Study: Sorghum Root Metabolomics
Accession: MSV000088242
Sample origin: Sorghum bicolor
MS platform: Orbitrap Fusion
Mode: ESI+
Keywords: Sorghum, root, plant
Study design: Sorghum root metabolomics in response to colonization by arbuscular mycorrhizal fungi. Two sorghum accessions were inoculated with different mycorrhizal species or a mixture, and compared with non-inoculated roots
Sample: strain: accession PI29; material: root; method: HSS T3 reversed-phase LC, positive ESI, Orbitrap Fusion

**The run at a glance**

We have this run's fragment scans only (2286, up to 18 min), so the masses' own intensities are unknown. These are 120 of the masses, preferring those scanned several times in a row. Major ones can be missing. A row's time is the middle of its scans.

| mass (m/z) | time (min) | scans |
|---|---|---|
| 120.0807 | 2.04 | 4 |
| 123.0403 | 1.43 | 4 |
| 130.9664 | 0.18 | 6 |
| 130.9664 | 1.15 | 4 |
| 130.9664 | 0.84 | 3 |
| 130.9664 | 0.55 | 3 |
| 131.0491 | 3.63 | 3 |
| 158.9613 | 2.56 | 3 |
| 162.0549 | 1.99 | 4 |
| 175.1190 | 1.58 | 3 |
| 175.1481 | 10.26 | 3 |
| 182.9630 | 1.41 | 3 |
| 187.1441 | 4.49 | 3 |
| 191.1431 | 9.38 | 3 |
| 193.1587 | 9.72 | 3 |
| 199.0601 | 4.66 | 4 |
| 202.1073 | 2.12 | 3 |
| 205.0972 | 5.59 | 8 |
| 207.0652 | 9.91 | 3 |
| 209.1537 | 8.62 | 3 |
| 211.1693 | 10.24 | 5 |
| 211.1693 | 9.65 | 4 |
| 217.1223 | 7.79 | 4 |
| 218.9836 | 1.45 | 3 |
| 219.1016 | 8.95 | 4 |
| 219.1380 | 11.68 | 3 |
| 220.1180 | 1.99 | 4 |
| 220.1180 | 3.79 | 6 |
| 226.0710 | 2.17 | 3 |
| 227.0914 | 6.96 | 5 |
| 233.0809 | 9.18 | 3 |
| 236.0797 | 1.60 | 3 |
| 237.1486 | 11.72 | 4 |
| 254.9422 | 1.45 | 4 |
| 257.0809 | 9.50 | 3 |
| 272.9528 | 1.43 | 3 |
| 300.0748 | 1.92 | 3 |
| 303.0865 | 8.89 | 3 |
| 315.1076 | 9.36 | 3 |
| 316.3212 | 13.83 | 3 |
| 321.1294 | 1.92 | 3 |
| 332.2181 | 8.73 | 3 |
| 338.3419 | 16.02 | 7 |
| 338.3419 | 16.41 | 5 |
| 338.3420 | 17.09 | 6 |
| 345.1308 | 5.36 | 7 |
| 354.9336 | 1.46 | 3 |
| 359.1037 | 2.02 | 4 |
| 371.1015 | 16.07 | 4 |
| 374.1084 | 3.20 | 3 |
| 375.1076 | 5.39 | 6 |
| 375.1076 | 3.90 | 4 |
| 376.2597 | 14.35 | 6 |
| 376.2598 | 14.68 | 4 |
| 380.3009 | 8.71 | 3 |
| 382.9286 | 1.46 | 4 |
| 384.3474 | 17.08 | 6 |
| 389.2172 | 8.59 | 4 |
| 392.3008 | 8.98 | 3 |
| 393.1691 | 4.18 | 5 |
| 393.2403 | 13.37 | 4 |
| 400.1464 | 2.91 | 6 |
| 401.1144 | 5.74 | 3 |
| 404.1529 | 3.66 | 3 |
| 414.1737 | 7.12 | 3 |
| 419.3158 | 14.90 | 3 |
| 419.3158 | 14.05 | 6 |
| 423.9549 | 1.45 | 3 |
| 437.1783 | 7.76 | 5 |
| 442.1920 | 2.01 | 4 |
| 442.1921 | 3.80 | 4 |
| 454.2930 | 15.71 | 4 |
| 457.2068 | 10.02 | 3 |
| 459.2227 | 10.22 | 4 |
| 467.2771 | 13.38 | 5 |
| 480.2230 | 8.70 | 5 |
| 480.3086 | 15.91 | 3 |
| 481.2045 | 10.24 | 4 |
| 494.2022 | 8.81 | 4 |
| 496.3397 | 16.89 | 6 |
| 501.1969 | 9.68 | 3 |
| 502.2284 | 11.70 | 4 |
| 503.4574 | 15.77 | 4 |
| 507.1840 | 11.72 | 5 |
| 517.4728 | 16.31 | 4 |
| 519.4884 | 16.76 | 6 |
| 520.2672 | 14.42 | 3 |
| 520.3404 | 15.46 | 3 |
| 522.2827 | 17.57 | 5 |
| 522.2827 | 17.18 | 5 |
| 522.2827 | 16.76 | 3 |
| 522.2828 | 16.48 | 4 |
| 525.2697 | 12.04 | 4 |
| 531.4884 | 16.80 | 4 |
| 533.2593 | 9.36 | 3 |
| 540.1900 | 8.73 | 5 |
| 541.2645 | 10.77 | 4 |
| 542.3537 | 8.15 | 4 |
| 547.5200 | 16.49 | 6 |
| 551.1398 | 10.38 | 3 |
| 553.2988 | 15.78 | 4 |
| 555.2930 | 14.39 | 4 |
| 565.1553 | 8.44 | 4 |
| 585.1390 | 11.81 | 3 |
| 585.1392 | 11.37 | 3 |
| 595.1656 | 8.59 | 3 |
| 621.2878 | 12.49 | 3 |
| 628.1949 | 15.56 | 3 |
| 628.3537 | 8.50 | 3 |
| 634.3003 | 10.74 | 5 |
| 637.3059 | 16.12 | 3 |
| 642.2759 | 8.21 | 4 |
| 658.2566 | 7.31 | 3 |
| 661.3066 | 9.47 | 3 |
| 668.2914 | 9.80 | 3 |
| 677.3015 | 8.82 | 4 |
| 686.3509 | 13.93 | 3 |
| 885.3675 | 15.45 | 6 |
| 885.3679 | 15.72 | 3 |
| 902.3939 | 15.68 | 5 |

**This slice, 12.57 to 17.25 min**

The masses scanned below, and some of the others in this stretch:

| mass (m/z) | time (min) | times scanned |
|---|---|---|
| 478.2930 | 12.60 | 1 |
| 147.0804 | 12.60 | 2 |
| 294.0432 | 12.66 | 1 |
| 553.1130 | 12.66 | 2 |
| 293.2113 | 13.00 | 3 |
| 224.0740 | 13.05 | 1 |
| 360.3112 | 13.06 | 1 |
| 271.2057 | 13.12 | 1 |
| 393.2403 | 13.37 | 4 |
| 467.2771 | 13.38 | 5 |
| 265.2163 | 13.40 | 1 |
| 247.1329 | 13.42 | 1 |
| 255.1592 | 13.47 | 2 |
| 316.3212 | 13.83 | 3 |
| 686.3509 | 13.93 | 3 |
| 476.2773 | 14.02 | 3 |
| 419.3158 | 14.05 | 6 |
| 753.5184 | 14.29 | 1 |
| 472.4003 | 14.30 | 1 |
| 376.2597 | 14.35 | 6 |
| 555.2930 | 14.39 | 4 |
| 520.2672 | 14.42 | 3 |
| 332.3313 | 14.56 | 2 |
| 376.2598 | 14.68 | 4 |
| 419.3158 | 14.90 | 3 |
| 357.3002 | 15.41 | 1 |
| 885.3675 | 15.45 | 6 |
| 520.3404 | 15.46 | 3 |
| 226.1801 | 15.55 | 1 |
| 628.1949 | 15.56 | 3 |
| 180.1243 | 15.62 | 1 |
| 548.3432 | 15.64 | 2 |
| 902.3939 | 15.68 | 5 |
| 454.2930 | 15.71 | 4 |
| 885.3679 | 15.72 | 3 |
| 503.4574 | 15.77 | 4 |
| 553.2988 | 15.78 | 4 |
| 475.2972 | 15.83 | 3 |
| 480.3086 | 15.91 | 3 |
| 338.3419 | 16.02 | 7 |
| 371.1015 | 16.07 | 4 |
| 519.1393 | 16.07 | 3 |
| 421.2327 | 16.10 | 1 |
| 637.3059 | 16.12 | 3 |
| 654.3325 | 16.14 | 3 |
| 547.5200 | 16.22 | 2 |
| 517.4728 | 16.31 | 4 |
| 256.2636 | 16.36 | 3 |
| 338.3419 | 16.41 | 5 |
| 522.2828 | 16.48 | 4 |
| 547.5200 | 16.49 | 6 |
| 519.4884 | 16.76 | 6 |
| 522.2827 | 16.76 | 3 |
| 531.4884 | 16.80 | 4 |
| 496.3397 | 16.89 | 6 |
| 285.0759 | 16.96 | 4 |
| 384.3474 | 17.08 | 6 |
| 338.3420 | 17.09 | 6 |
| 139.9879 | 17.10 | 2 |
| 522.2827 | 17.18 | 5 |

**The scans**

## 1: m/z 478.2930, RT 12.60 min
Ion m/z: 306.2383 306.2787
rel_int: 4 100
Likely formula C23H44NO7P ([M+H]+, ion C23H45NO7P+). Likely class: Glycerophospholipids.
Candidates for C23H44NO7P [M+H]+, with the chance of each:
GP-NAE 18:2, CCCCCC=CCC=CCCCCCCCC(=O)NCCOP(=O)(O)OCC(O)CO, p=43%
something else, p=57%
Annotated peaks:
306.2787: C20H36NO+

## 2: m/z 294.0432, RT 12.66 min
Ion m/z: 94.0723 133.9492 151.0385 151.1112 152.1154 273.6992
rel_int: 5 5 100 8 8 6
Candidate ion formulas, none certain: C13H12NO5S+ 0.33.

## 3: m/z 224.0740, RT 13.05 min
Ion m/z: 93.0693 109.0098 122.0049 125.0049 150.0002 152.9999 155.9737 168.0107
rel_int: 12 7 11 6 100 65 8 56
Likely formula C11H13NO2S ([M+H]+, ion C11H14NO2S+).
Candidates for C11H13NO2S [M+H]+, with the chance of each:
2-butyl-1-oxo-1,2-benzothiazol-3-one, CCCCN1C(=O)c2ccccc2S1=O, p=22%
2-tert-butyl-1-oxo-1,2-benzothiazol-3-one, CC(C)(C)N1C(=O)c2ccccc2S1=O, p=5%
something else, p=73%
Annotated peaks:
93.0693: C7H9+
109.0098: C6H5S+
122.0049: C6H4NS+
125.0049: C6H5OS+ (C5H9NO lost)
150.0002: C7H4NOS+ (C4H10O lost)
152.9999: C7H5O2S+ (C4H9N lost)
168.0107: C7H6NO2S+ (C4H8 lost)

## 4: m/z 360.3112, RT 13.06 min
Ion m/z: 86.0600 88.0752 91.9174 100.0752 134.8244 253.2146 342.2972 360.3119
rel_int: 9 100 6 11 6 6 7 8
Formula only (level 4): C20H41NO4, [M+H]+.
Annotated peaks:
86.0600: C4H8NO+
88.0752: C4H10NO+
100.0752: C5H10NO+
360.3119: precursor

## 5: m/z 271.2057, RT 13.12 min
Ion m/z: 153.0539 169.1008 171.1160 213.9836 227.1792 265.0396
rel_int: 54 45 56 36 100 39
Best ion formula, uncertain: C19H27O+.
Annotated peaks:
169.1008: C13H13+
171.1160: C13H15+
227.1792: C17H23+ (C2H4O lost)

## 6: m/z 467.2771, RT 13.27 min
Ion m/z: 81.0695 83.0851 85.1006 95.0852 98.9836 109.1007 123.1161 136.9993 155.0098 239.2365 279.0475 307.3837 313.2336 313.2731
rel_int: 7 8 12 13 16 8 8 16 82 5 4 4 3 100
Ion formula C22H44O8P+; adduct and structure open. Likely class: Glycerophospholipids.
Annotated peaks:
81.0695: C6H9+
83.0851: C6H11+
85.1006: C6H13+
95.0852: C7H11+
98.9836: H4O4P+
109.1007: C8H13+
123.1161: C9H15+
136.9993: C3H6O4P+
155.0098: C3H8O5P+
239.2365: C16H31O+
313.2731: C19H37O3+

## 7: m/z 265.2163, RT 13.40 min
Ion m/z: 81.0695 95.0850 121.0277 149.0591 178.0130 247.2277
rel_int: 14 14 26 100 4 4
Best ion formula, uncertain: C17H29O2+. Some main peaks are unassigned, so the spectrum may be mixed.

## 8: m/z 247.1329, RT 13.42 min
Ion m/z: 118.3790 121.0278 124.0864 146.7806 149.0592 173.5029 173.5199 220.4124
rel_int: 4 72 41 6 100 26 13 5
Ion formula C15H19O3+; adduct and structure open.
Annotated peaks:
121.0278: C7H5O2+
149.0592: C9H9O2+ (C6H10O lost)

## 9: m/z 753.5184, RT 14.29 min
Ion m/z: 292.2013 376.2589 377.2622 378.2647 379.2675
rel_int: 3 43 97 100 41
The ion at 377.2622 would be the monomer if this is a proton-bound dimer. Candidate ion formulas, none certain: C41H74N2O8P+ 0.54. Top candidate: [M+H]+ of C41H73N2O8P.

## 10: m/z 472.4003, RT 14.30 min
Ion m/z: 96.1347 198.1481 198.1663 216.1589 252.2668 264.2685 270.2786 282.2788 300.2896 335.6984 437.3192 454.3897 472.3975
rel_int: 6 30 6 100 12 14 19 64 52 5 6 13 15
A weak lead: Cer 27:1;O4, C27H53NO5, [M+H]+.
Annotated peaks:
198.1481: C11H20NO2+
216.1589: C11H22NO3+
252.2668: C17H34N+
270.2786: C17H36NO+
282.2788: C18H36NO+
472.3975: precursor

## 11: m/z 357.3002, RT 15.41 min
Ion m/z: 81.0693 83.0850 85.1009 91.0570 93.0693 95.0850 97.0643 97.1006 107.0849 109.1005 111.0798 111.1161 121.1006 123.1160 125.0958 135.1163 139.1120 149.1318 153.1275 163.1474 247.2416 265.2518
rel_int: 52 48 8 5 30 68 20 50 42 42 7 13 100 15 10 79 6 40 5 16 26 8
Lipid MG 18:1 (C21H40O4, [M+H]+); chains and positions are not fixed.
Annotated peaks:
81.0693: C6H9+
83.0850: C6H11+
85.1009: C6H13+
93.0693: C7H9+
95.0850: C7H11+
97.0643: C6H9O+
97.1006: C7H13+
107.0849: C8H11+
109.1005: C8H13+
111.0798: C7H11O+
111.1161: C8H15+
121.1006: C9H13+
123.1160: C9H15+
125.0958: C8H13O+
135.1163: C10H15+
139.1120: C9H15O+
149.1318: C11H17+
153.1275: C10H17O+
163.1474: C12H19+
247.2416: C18H31+
265.2518: C18H33O+ (C3H8O3 lost)

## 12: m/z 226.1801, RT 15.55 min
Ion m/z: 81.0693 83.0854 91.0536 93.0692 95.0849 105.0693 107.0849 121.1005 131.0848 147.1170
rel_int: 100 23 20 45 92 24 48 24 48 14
Ion formula C13H24NO2+; adduct and structure open.
Annotated peaks:
81.0693: C6H9+
83.0854: C6H11+
91.0536: C7H7+
93.0692: C7H9+
95.0849: C7H11+
105.0693: C8H9+
107.0849: C8H11+
121.1005: C9H13+
131.0848: C10H11+
147.1170: C11H15+

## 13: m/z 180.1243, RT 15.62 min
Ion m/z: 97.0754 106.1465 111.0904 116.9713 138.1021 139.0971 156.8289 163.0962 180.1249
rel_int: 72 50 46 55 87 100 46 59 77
Ion formula C8H14N5+; adduct and structure open.
Annotated peaks:
97.0754: C5H9N2+ (C3H5N3 lost)
111.0904: C6H11N2+ (C2H3N3 lost)
138.1021: C7H12N3+ (CH2N2 lost)
139.0971: C6H11N4+ (C2H3N lost)
163.0962: C8H11N4+ (NH3 lost)
180.1249: precursor

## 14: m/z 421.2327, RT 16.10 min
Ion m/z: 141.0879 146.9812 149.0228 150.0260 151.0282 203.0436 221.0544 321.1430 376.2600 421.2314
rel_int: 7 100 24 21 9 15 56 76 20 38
Putatively Tri(butoxyethyl)phosphate (C18H39O7P, [M+Na]+): C(COCCCC)OP(=O)(OCCOCCCC)OCCOCCCC.
Annotated peaks:
141.0879: C6H14NaO2+
146.9812: C2H5NaO4P+
203.0436: C6H13NaO4P+
221.0544: C6H15NaO5P+
321.1430: C12H27NaO6P+
421.2314: precursor

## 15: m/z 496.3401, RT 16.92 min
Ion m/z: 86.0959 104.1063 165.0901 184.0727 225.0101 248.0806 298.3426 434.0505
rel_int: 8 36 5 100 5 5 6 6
lysophosphatidylcholine; LPC 16:0; C24H50NO7P; [M+H]+.
Annotated peaks:
86.0959: C5H12N+
104.1063: C5H14NO+
165.0901: C10H13O2+
184.0727: C5H15NO4P+

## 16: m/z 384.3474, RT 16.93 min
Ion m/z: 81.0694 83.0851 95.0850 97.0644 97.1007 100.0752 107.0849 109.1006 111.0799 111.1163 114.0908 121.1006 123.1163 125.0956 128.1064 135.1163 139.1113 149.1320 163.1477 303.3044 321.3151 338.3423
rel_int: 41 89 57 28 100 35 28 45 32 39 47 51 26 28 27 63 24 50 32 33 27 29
Likely formula C23H45NO3 ([M+H]+, ion C23H46NO3+).
Candidates for C23H45NO3 [M+H]+, with the chance of each:
23-amino-23-oxotricosanoic acid, NC(=O)CCCCCCCCCCCCCCCCCCCCCC(=O)O, p=13%
something else, p=87%
Annotated peaks:
81.0694: C6H9+
83.0851: C6H11+
95.0850: C7H11+
97.0644: C6H9O+
97.1007: C7H13+
100.0752: C5H10NO+
107.0849: C8H11+
109.1006: C8H13+
111.0799: C7H11O+
111.1163: C8H15+
114.0908: C6H12NO+
121.1006: C9H13+
123.1163: C9H15+
125.0956: C8H13O+
128.1064: C7H14NO+
135.1163: C10H15+
139.1113: C9H15O+
149.1320: C11H17+
163.1477: C12H19+

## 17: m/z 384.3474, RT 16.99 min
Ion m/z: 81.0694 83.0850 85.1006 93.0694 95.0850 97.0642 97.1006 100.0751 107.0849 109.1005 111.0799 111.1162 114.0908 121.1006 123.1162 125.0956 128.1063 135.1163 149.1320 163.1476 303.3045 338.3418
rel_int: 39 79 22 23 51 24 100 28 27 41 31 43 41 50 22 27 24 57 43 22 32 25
Likely formula C23H45NO3 ([M+H]+, ion C23H46NO3+). Likely class: Fatty Acyls.
Candidates for C23H45NO3 [M+H]+, with the chance of each:
23-amino-23-oxotricosanoic acid, NC(=O)CCCCCCCCCCCCCCCCCCCCCC(=O)O, p=13%
something else, p=87%
Annotated peaks:
81.0694: C6H9+
83.0850: C6H11+
85.1006: C6H13+
93.0694: C7H9+
95.0850: C7H11+
97.0642: C6H9O+
97.1006: C7H13+
100.0751: C5H10NO+
107.0849: C8H11+
109.1005: C8H13+
111.0799: C7H11O+
111.1162: C8H15+
114.0908: C6H12NO+
121.1006: C9H13+
123.1162: C9H15+
125.0956: C8H13O+
128.1063: C7H14NO+
135.1163: C10H15+
149.1320: C11H17+
163.1476: C12H19+

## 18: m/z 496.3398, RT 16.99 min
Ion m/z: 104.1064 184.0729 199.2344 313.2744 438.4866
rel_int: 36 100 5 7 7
Lipid: LPC 16:0 (C24H50NO7P, [M+H]+).
Annotated peaks:
104.1064: C5H14NO+
184.0729: C5H15NO4P+

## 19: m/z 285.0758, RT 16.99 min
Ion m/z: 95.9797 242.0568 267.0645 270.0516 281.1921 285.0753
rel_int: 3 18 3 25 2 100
Likely formula C16H12O5 ([M+H]+, ion C16H13O5+).
Candidates for C16H12O5 [M+H]+, with the chance of each:
Physcion, COc1cc(O)c2c(c1)C(=O)c1cc(C)cc(O)c1C2=O, p=10%
something else, p=90%
Annotated peaks:
242.0568: C14H10O4+•
267.0645: C16H11O4+ (H2O lost)
270.0516: C15H10O5+•
285.0753: precursor

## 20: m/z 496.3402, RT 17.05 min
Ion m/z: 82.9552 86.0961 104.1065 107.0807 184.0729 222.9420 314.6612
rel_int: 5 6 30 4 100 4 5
LPC 16:0, C24H50NO7P, [M+H]+; lysophosphatidylcholine by its class-specific fragments.
Annotated peaks:
86.0961: C5H12N+
104.1065: C5H14NO+
184.0729: C5H15NO4P+

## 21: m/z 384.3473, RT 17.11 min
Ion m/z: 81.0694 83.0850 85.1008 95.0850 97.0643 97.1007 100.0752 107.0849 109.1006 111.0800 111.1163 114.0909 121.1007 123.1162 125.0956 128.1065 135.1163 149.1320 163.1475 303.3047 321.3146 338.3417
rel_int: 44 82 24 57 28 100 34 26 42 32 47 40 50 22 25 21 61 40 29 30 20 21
Likely formula C23H45NO3 ([M+H]+, ion C23H46NO3+).
Candidates for C23H45NO3 [M+H]+, with the chance of each:
23-amino-23-oxotricosanoic acid, NC(=O)CCCCCCCCCCCCCCCCCCCCCC(=O)O, p=13%
something else, p=87%
Annotated peaks:
81.0694: C6H9+
83.0850: C6H11+
85.1008: C6H13+
95.0850: C7H11+
97.0643: C6H9O+
97.1007: C7H13+
100.0752: C5H10NO+
107.0849: C8H11+
109.1006: C8H13+
111.0800: C7H11O+
111.1163: C8H15+
114.0909: C6H12NO+
121.1007: C9H13+
123.1162: C9H15+
125.0956: C8H13O+
128.1065: C7H14NO+
135.1163: C10H15+
149.1320: C11H17+
163.1475: C12H19+
321.3146: C22H41O+ (CH5NO2 lost)

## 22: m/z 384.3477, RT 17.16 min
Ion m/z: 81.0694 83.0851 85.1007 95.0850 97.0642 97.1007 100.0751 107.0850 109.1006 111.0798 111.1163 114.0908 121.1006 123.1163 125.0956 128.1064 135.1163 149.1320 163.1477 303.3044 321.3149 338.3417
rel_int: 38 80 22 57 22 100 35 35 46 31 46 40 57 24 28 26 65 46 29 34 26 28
Likely formula C23H45NO3 ([M+H]+, ion C23H46NO3+). Likely class: Fatty Acyls.
Candidates for C23H45NO3 [M+H]+, with the chance of each:
23-amino-23-oxotricosanoic acid, NC(=O)CCCCCCCCCCCCCCCCCCCCCC(=O)O, p=13%
something else, p=87%
Annotated peaks:
81.0694: C6H9+
83.0851: C6H11+
85.1007: C6H13+
95.0850: C7H11+
97.0642: C6H9O+
97.1007: C7H13+
100.0751: C5H10NO+
107.0850: C8H11+
109.1006: C8H13+
111.0798: C7H11O+
111.1163: C8H15+
114.0908: C6H12NO+
121.1006: C9H13+
123.1163: C9H15+
125.0956: C8H13O+
128.1064: C7H14NO+
135.1163: C10H15+
149.1320: C11H17+
163.1477: C12H19+

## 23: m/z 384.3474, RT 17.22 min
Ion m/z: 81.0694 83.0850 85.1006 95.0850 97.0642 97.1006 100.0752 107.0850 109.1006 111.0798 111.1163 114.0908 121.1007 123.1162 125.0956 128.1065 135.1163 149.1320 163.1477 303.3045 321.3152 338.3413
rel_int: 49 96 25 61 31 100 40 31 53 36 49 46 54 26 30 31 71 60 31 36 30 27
Likely formula C23H45NO3 ([M+H]+, ion C23H46NO3+).
Candidates for C23H45NO3 [M+H]+, with the chance of each:
23-amino-23-oxotricosanoic acid, NC(=O)CCCCCCCCCCCCCCCCCCCCCC(=O)O, p=13%
something else, p=87%
Annotated peaks:
81.0694: C6H9+
83.0850: C6H11+
85.1006: C6H13+
95.0850: C7H11+
97.0642: C6H9O+
97.1006: C7H13+
100.0752: C5H10NO+
107.0850: C8H11+
109.1006: C8H13+
111.0798: C7H11O+
111.1163: C8H15+
114.0908: C6H12NO+
121.1007: C9H13+
123.1162: C9H15+
125.0956: C8H13O+
128.1065: C7H14NO+
135.1163: C10H15+
149.1320: C11H17+
163.1477: C12H19+
338.3413: C22H44NO+ (CH2O2 lost)

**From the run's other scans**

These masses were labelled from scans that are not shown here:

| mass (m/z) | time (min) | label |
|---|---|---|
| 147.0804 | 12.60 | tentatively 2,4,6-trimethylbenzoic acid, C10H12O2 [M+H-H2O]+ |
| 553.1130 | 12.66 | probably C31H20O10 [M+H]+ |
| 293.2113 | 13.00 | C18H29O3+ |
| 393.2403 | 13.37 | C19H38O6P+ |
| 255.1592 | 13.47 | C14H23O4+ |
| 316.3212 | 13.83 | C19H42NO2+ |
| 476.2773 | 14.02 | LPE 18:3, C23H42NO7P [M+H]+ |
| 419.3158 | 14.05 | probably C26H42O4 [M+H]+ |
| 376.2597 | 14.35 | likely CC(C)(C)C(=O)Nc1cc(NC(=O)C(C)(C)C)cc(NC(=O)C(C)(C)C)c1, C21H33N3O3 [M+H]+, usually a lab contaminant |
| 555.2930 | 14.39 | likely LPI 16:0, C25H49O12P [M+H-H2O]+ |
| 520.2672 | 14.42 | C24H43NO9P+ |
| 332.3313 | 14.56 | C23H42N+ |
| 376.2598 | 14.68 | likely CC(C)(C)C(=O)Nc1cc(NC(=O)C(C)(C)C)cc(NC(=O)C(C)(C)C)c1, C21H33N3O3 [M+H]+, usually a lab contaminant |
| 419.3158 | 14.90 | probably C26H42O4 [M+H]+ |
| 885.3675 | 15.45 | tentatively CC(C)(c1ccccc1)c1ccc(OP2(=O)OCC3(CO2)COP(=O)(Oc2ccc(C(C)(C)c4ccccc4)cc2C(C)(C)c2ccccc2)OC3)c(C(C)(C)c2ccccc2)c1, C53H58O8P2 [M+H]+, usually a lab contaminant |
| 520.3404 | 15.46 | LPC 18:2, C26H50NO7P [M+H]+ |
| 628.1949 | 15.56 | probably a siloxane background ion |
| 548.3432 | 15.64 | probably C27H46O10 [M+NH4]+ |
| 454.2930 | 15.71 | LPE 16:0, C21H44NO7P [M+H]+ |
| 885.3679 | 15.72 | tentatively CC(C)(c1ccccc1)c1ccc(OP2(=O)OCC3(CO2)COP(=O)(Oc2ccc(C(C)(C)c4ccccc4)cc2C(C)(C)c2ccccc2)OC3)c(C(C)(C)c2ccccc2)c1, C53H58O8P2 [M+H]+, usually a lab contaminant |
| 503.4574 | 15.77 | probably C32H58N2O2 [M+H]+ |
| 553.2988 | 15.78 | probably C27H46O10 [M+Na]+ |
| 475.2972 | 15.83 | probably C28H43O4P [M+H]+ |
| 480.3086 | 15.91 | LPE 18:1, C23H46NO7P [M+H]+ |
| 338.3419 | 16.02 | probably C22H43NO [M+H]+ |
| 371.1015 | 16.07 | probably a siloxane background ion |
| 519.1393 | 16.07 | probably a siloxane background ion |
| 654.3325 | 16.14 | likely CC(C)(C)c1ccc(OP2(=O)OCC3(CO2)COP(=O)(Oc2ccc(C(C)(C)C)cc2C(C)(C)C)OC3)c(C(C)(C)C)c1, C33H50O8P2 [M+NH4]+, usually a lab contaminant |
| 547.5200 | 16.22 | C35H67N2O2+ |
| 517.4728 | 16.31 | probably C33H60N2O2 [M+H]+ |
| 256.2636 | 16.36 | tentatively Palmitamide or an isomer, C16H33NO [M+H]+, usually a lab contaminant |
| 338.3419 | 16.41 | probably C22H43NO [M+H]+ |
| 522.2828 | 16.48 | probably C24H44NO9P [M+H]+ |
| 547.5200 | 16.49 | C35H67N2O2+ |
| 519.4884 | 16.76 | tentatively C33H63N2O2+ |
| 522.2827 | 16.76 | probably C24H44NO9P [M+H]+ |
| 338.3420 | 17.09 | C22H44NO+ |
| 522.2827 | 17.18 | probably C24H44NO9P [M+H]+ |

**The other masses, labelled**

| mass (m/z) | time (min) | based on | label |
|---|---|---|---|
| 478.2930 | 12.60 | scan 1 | probably C23H44NO7P [M+H]+ |
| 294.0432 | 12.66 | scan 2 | unlabelled |
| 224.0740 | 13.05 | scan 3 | probably C11H13NO2S [M+H]+ |
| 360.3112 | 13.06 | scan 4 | probably C20H41NO4 [M+H]+ |
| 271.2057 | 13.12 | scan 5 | tentatively C19H27O+ |
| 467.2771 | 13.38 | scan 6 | C22H44O8P+ |
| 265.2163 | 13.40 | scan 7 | tentatively C17H29O2+ (the spectrum may be mixed) |
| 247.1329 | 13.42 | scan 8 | C15H19O3+ |
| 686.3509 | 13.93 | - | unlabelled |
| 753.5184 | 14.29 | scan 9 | unlabelled |
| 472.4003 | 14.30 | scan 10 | tentatively Cer 27:1;O4, C27H53NO5 [M+H]+ |
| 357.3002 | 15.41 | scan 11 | MG 18:1, C21H40O4 [M+H]+ |
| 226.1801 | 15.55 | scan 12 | C13H24NO2+ |
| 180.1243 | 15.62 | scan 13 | C8H14N5+ |
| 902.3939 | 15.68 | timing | probably [M+NH4]+ of the molecule that gives 885.3679 (C53H58O8P2), usually a lab contaminant |
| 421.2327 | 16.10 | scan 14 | putatively Tri(butoxyethyl)phosphate, C18H39O7P [M+Na]+, usually a lab contaminant |
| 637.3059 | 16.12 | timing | probably [M+H]+ of the molecule that gives 654.3325 (C33H50O8P2), usually a lab contaminant |
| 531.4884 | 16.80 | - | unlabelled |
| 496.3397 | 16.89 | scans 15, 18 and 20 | LPC 16:0, C24H50NO7P [M+H]+ |
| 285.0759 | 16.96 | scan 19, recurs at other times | probably C16H12O5 [M+H]+ (perhaps background, or a peak's tail) |
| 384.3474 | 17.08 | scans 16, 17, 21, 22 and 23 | probably C23H45NO3 [M+H]+ |
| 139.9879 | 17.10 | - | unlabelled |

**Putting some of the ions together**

- At 15.72 min, 2 masses probably come from one molecule, tentatively CC(C)(c1ccccc1)c1ccc(OP2(=O)OCC3(CO2)COP(=O)(Oc2ccc(C(C)(C)c4ccccc4)cc2C(C)(C)c2ccccc2)OC3)c(C(C)(C)c2ccccc2)c1 (C53H58O8P2), usually a lab contaminant: 885.3679 [M+H]+ and 902.3939 [M+NH4]+.
- At 16.14 min, 2 masses probably come from one molecule, likely CC(C)(C)c1ccc(OP2(=O)OCC3(CO2)COP(=O)(Oc2ccc(C(C)(C)C)cc2C(C)(C)C)OC3)c(C(C)(C)C)c1 (C33H50O8P2), usually a lab contaminant: 654.3325 [M+NH4]+ and 637.3059 [M+H]+.